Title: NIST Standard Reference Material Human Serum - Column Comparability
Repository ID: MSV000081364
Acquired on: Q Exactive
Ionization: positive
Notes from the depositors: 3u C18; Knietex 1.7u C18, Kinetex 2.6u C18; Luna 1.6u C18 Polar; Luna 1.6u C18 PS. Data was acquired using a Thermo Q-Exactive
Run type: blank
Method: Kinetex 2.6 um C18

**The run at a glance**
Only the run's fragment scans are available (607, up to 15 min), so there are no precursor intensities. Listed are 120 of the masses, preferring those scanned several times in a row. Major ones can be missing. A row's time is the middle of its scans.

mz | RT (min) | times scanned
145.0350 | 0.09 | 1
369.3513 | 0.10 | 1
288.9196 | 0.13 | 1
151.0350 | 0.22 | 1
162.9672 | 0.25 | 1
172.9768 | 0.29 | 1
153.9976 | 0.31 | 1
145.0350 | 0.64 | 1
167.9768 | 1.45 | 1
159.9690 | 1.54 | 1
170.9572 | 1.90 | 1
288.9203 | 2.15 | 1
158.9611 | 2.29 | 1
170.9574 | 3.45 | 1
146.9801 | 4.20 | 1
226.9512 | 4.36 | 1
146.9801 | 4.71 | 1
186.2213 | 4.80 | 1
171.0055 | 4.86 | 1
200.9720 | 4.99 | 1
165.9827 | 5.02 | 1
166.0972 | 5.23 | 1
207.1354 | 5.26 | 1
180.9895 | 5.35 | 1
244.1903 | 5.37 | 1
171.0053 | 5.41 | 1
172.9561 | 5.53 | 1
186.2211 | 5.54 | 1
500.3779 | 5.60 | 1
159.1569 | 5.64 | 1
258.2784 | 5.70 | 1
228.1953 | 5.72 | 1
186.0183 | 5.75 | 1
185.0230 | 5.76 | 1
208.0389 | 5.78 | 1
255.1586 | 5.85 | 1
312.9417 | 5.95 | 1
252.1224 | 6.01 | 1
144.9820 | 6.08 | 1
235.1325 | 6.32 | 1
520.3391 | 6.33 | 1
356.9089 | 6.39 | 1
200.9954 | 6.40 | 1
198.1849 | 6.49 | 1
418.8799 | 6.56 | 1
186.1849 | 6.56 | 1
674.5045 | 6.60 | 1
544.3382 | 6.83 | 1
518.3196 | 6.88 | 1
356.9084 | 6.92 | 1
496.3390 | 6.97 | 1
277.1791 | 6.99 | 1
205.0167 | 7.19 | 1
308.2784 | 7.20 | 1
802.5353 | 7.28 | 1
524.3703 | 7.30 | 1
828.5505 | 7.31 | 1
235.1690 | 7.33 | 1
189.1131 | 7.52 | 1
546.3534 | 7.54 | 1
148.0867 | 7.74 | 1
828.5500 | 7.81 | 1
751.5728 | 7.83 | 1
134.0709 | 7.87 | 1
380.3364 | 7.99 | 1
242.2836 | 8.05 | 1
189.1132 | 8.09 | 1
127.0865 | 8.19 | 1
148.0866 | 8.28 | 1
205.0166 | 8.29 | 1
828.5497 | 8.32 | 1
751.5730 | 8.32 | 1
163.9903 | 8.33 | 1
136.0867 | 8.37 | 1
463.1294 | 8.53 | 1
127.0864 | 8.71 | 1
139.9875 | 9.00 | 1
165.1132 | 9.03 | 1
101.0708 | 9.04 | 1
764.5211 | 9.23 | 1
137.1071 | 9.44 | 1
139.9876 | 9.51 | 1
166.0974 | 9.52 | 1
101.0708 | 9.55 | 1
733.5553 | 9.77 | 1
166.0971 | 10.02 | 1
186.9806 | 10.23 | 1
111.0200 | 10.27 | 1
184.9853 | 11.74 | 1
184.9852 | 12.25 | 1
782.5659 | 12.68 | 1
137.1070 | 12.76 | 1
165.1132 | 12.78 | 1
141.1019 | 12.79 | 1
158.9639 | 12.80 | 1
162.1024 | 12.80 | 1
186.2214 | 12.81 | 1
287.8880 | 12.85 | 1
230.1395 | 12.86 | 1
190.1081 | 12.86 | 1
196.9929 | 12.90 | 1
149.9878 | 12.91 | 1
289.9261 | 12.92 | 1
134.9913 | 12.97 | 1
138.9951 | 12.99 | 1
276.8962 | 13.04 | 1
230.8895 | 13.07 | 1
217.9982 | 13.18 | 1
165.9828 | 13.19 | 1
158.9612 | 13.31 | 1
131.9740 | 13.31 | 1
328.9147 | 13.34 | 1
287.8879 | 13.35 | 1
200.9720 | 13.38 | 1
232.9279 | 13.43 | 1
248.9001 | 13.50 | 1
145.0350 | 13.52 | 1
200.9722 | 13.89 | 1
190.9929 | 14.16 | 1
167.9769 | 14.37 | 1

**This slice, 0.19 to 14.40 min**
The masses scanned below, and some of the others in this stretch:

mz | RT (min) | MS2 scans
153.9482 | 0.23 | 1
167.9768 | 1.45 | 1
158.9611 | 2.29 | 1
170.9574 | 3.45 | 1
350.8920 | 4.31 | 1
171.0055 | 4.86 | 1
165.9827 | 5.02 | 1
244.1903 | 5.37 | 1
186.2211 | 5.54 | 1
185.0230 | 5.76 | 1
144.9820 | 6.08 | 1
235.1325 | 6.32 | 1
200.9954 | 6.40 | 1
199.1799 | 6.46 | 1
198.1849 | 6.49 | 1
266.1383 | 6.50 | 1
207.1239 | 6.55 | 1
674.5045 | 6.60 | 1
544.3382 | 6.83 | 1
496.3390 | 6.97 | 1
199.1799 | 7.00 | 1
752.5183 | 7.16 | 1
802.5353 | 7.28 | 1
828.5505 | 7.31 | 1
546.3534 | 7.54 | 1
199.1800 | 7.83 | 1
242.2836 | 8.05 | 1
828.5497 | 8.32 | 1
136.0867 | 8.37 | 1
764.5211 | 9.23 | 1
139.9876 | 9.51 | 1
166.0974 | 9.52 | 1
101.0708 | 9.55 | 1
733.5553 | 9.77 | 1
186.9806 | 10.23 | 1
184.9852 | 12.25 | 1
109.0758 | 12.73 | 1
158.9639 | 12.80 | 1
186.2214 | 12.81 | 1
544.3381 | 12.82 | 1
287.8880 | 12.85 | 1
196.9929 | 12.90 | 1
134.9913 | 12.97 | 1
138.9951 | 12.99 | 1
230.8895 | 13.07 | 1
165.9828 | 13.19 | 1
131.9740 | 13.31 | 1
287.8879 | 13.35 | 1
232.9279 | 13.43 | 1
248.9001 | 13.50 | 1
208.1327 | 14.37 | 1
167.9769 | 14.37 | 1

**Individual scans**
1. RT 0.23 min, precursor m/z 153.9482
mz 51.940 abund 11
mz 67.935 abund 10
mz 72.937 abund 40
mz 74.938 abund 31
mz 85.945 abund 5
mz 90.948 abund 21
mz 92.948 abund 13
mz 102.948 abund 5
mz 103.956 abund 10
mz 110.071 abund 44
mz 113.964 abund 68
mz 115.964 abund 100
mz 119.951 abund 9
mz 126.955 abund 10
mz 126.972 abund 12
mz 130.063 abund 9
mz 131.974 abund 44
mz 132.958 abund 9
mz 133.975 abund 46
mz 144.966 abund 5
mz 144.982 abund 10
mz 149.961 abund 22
Reads as inorganic or metal-containing ion. (p = 0.65)

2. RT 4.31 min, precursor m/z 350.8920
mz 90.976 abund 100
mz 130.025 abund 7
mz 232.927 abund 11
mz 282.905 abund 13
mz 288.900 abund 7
Reads as inorganic or metal-containing ion. (p = 0.80)

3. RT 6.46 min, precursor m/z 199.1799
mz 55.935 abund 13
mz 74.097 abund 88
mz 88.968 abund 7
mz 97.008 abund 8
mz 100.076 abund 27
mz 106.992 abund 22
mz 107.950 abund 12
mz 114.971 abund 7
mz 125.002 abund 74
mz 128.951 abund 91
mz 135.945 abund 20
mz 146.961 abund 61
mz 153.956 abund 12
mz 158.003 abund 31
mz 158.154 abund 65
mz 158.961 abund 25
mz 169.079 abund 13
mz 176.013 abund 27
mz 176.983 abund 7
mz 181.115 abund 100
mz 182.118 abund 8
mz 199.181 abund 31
Ion formula probably C11H23N2O+. Another ion of the same compound would help confirm this. Some main peaks are unassigned, so the spectrum may be mixed.

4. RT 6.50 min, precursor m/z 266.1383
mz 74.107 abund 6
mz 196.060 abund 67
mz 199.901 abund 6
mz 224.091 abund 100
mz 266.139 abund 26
Ion formula probably C14H20NO4+. (p = 0.87).
Peak assignments: 266.139 precursor | 224.091 C11H14NO4+ loss of C3H6 | 196.060 C9H10NO4+ loss of C5H10

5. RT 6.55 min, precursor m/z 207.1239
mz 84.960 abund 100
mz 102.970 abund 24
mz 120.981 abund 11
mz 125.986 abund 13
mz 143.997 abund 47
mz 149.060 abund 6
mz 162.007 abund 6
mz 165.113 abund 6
Ion formula probably C10H15N4O+. The call may need more than this one scan. Some main peaks are unassigned, so the spectrum may be mixed.

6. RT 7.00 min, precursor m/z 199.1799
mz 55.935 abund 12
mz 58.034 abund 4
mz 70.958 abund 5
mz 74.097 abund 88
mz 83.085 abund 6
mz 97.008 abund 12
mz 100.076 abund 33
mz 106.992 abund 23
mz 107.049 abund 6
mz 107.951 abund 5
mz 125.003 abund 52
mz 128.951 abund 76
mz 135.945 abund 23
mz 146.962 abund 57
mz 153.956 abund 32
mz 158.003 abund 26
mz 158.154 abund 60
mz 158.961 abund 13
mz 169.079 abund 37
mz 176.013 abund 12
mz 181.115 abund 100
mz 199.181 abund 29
Ion formula probably C11H23N2O+. Another ion of the same compound would help confirm this. Some main peaks are unassigned, so the spectrum may be mixed.

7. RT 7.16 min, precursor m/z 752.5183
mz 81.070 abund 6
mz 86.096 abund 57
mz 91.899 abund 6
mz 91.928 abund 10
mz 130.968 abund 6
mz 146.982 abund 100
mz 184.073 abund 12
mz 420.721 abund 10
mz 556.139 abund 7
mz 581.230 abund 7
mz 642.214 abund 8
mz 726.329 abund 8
Tentatively the lipid PC 32:2 (C40H76NO8P, [M+Na]+). (p = 0.51).
Peak assignments: 146.982 C2H5NaO4P+ | 86.096 C5H12N+ | 81.070 C6H9+

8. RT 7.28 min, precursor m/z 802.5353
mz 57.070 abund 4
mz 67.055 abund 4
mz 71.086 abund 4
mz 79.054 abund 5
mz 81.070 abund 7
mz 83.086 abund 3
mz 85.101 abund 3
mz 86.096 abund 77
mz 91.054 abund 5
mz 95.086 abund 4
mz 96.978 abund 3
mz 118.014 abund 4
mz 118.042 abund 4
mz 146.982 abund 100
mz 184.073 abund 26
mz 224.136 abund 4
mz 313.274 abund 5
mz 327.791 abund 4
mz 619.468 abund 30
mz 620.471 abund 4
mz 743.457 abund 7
Composition C44H78NNaO8P+; not identified further. (p = 0.97). Class: Glycerophospholipids.
Peak assignments: 313.274 C19H37O3+ | 146.982 C2H5NaO4P+ | 118.014 C3H4NO4+ | 95.086 C7H11+ | 91.054 C7H7+ | 86.096 C5H12N+ | 81.070 C6H9+ | 79.054 C6H7+ | 71.086 C5H11+

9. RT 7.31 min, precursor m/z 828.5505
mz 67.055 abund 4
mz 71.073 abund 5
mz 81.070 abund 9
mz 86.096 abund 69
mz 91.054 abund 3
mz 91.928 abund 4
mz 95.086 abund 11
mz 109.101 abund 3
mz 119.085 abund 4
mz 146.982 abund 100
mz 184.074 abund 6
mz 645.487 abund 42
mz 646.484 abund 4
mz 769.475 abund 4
Likely formula C46H80NO8P ([M+Na]+, ion C46H80NNaO8P+). (p = 0.85). Class: Glycerophospholipids.
Peak assignments: 769.475 C43H71NaO8P+ loss of C3H9N | 146.982 C2H5NaO4P+ | 119.085 C9H11+ | 95.086 C7H11+ | 86.096 C5H12N+ | 81.070 C6H9+ | 67.055 C5H7+

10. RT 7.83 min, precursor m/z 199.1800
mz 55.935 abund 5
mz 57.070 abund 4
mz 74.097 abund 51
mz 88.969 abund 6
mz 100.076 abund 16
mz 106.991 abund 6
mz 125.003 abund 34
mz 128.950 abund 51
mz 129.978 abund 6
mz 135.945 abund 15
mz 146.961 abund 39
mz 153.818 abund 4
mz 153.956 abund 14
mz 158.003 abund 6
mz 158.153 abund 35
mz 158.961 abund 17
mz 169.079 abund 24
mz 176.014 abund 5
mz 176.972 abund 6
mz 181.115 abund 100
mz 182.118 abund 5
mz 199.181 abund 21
Ion formula probably C11H23N2O+. Another ion of the same compound would help confirm this. Some main peaks are unassigned, so the spectrum may be mixed.

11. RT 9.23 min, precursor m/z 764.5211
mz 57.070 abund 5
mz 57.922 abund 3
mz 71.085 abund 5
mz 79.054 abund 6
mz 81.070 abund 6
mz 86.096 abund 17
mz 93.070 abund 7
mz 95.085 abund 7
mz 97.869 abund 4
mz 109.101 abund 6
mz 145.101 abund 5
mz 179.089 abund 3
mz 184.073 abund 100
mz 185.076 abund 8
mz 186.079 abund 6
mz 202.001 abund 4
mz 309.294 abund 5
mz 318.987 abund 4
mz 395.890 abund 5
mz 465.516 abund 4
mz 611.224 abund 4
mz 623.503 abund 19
Ion formula probably C43H75NO8P+. (p = 0.84). Class: Glycerophospholipids.
Peak assignments: 623.503 C41H67O4+ | 184.073 C5H15NO4P+ | 145.101 C11H13+ | 109.101 C8H13+ | 95.085 C7H11+ | 93.070 C7H9+ | 86.096 C5H12N+ | 81.070 C6H9+ | 79.054 C6H7+ | 71.085 C5H11+ | 57.070 C4H9+

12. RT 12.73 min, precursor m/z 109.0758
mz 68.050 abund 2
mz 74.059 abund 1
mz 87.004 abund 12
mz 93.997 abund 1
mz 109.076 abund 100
Ion formula probably C6H9N2+.

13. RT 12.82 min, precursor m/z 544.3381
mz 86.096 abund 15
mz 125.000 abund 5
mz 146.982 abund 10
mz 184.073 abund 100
Tentatively the lipid LPC 20:4 (C28H50NO7P, [M+H]+). (p = 0.52).
Peak assignments: 184.073 C5H15NO4P+ | 125.000 C2H6O4P+ | 86.096 C5H12N+

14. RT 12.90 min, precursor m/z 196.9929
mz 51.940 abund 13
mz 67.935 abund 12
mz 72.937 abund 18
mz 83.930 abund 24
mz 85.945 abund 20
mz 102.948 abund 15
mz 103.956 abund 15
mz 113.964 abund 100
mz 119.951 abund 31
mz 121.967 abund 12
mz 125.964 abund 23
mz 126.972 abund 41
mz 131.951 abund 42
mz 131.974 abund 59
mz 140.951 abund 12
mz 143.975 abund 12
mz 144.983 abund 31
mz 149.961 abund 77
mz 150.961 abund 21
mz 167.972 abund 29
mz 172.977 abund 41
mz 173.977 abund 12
Reads as inorganic or metal-containing ion. (p = 0.80)

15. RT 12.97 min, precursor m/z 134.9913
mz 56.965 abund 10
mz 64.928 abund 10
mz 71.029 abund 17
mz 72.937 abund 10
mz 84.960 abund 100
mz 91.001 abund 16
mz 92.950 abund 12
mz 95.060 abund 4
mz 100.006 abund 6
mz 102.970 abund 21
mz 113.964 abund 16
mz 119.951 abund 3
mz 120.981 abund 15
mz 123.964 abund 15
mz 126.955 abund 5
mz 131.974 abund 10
Reads as inorganic or metal-containing ion. (p = 0.80)

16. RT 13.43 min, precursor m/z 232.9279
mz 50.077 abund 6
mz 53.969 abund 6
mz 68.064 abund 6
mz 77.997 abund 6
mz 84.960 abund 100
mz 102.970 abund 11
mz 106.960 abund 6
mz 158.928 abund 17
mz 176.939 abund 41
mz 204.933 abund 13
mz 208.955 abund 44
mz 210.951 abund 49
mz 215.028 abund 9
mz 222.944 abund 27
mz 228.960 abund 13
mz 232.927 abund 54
Reads as inorganic or metal-containing ion. (p = 0.80)

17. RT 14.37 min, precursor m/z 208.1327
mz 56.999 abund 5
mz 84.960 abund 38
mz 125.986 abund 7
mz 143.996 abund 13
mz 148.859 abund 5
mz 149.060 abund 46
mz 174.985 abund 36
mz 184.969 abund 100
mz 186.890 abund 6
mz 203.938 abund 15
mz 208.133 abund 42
Ion formula probably C12H18NO2+. The call may need more than this one scan. Some main peaks are unassigned, so the spectrum may be mixed.

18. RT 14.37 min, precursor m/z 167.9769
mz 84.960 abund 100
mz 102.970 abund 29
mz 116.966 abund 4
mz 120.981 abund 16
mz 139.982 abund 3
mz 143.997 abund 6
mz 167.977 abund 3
Reads as inorganic or metal-containing ion. (p = 0.80)

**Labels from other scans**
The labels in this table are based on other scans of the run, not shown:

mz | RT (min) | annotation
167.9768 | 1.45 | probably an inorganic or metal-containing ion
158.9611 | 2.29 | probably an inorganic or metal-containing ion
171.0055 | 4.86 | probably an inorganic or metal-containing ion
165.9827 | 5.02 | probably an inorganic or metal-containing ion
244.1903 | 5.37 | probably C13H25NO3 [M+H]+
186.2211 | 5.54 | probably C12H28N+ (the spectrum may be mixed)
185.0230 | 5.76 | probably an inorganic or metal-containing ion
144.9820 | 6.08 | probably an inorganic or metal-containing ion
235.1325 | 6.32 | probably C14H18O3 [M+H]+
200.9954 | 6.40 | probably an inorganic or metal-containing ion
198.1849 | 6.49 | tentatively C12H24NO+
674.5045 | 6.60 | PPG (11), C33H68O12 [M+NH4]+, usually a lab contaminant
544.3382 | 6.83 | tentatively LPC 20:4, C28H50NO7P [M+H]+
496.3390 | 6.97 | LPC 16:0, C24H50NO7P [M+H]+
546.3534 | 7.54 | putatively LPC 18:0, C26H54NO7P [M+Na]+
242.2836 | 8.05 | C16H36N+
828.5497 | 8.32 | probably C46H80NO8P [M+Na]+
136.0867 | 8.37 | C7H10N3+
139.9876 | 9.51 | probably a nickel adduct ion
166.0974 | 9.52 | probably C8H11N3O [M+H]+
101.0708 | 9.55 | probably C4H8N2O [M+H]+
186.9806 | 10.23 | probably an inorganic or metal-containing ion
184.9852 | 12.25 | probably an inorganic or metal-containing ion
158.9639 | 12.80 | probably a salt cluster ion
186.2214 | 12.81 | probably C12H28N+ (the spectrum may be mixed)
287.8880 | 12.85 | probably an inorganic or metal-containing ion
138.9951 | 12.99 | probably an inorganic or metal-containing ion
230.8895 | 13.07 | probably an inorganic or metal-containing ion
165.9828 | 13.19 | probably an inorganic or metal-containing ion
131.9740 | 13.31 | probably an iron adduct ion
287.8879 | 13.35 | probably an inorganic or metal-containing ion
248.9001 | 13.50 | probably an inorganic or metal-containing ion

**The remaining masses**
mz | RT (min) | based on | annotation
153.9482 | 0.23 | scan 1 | probably an inorganic or metal-containing ion
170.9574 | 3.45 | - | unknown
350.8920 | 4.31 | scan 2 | probably an inorganic or metal-containing ion
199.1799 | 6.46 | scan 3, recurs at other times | tentatively C11H23N2O+ (the spectrum may be mixed) (perhaps background, or a peak's tail)
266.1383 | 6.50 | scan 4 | tentatively C14H20NO4+
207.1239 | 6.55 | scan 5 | tentatively C10H15N4O+ (the spectrum may be mixed)
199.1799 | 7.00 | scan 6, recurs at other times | tentatively C11H23N2O+ (the spectrum may be mixed) (perhaps background, or a peak's tail)
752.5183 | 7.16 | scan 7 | tentatively PC 32:2, C40H76NO8P [M+Na]+
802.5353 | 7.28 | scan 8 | C44H78NNaO8P+
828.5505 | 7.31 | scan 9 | probably C46H80NO8P [M+Na]+
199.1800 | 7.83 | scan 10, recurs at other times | tentatively C11H23N2O+ (the spectrum may be mixed) (perhaps background, or a peak's tail)
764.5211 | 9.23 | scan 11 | tentatively C43H75NO8P+
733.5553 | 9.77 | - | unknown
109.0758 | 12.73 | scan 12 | tentatively C6H9N2+
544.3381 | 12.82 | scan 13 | tentatively LPC 20:4, C28H50NO7P [M+H]+
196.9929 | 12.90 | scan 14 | probably an inorganic or metal-containing ion
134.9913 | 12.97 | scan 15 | probably an inorganic or metal-containing ion
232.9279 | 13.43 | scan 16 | probably an inorganic or metal-containing ion
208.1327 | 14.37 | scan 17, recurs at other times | tentatively C12H18NO2+ (the spectrum may be mixed) (perhaps background, or a peak's tail)
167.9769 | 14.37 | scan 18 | probably an inorganic or metal-containing ion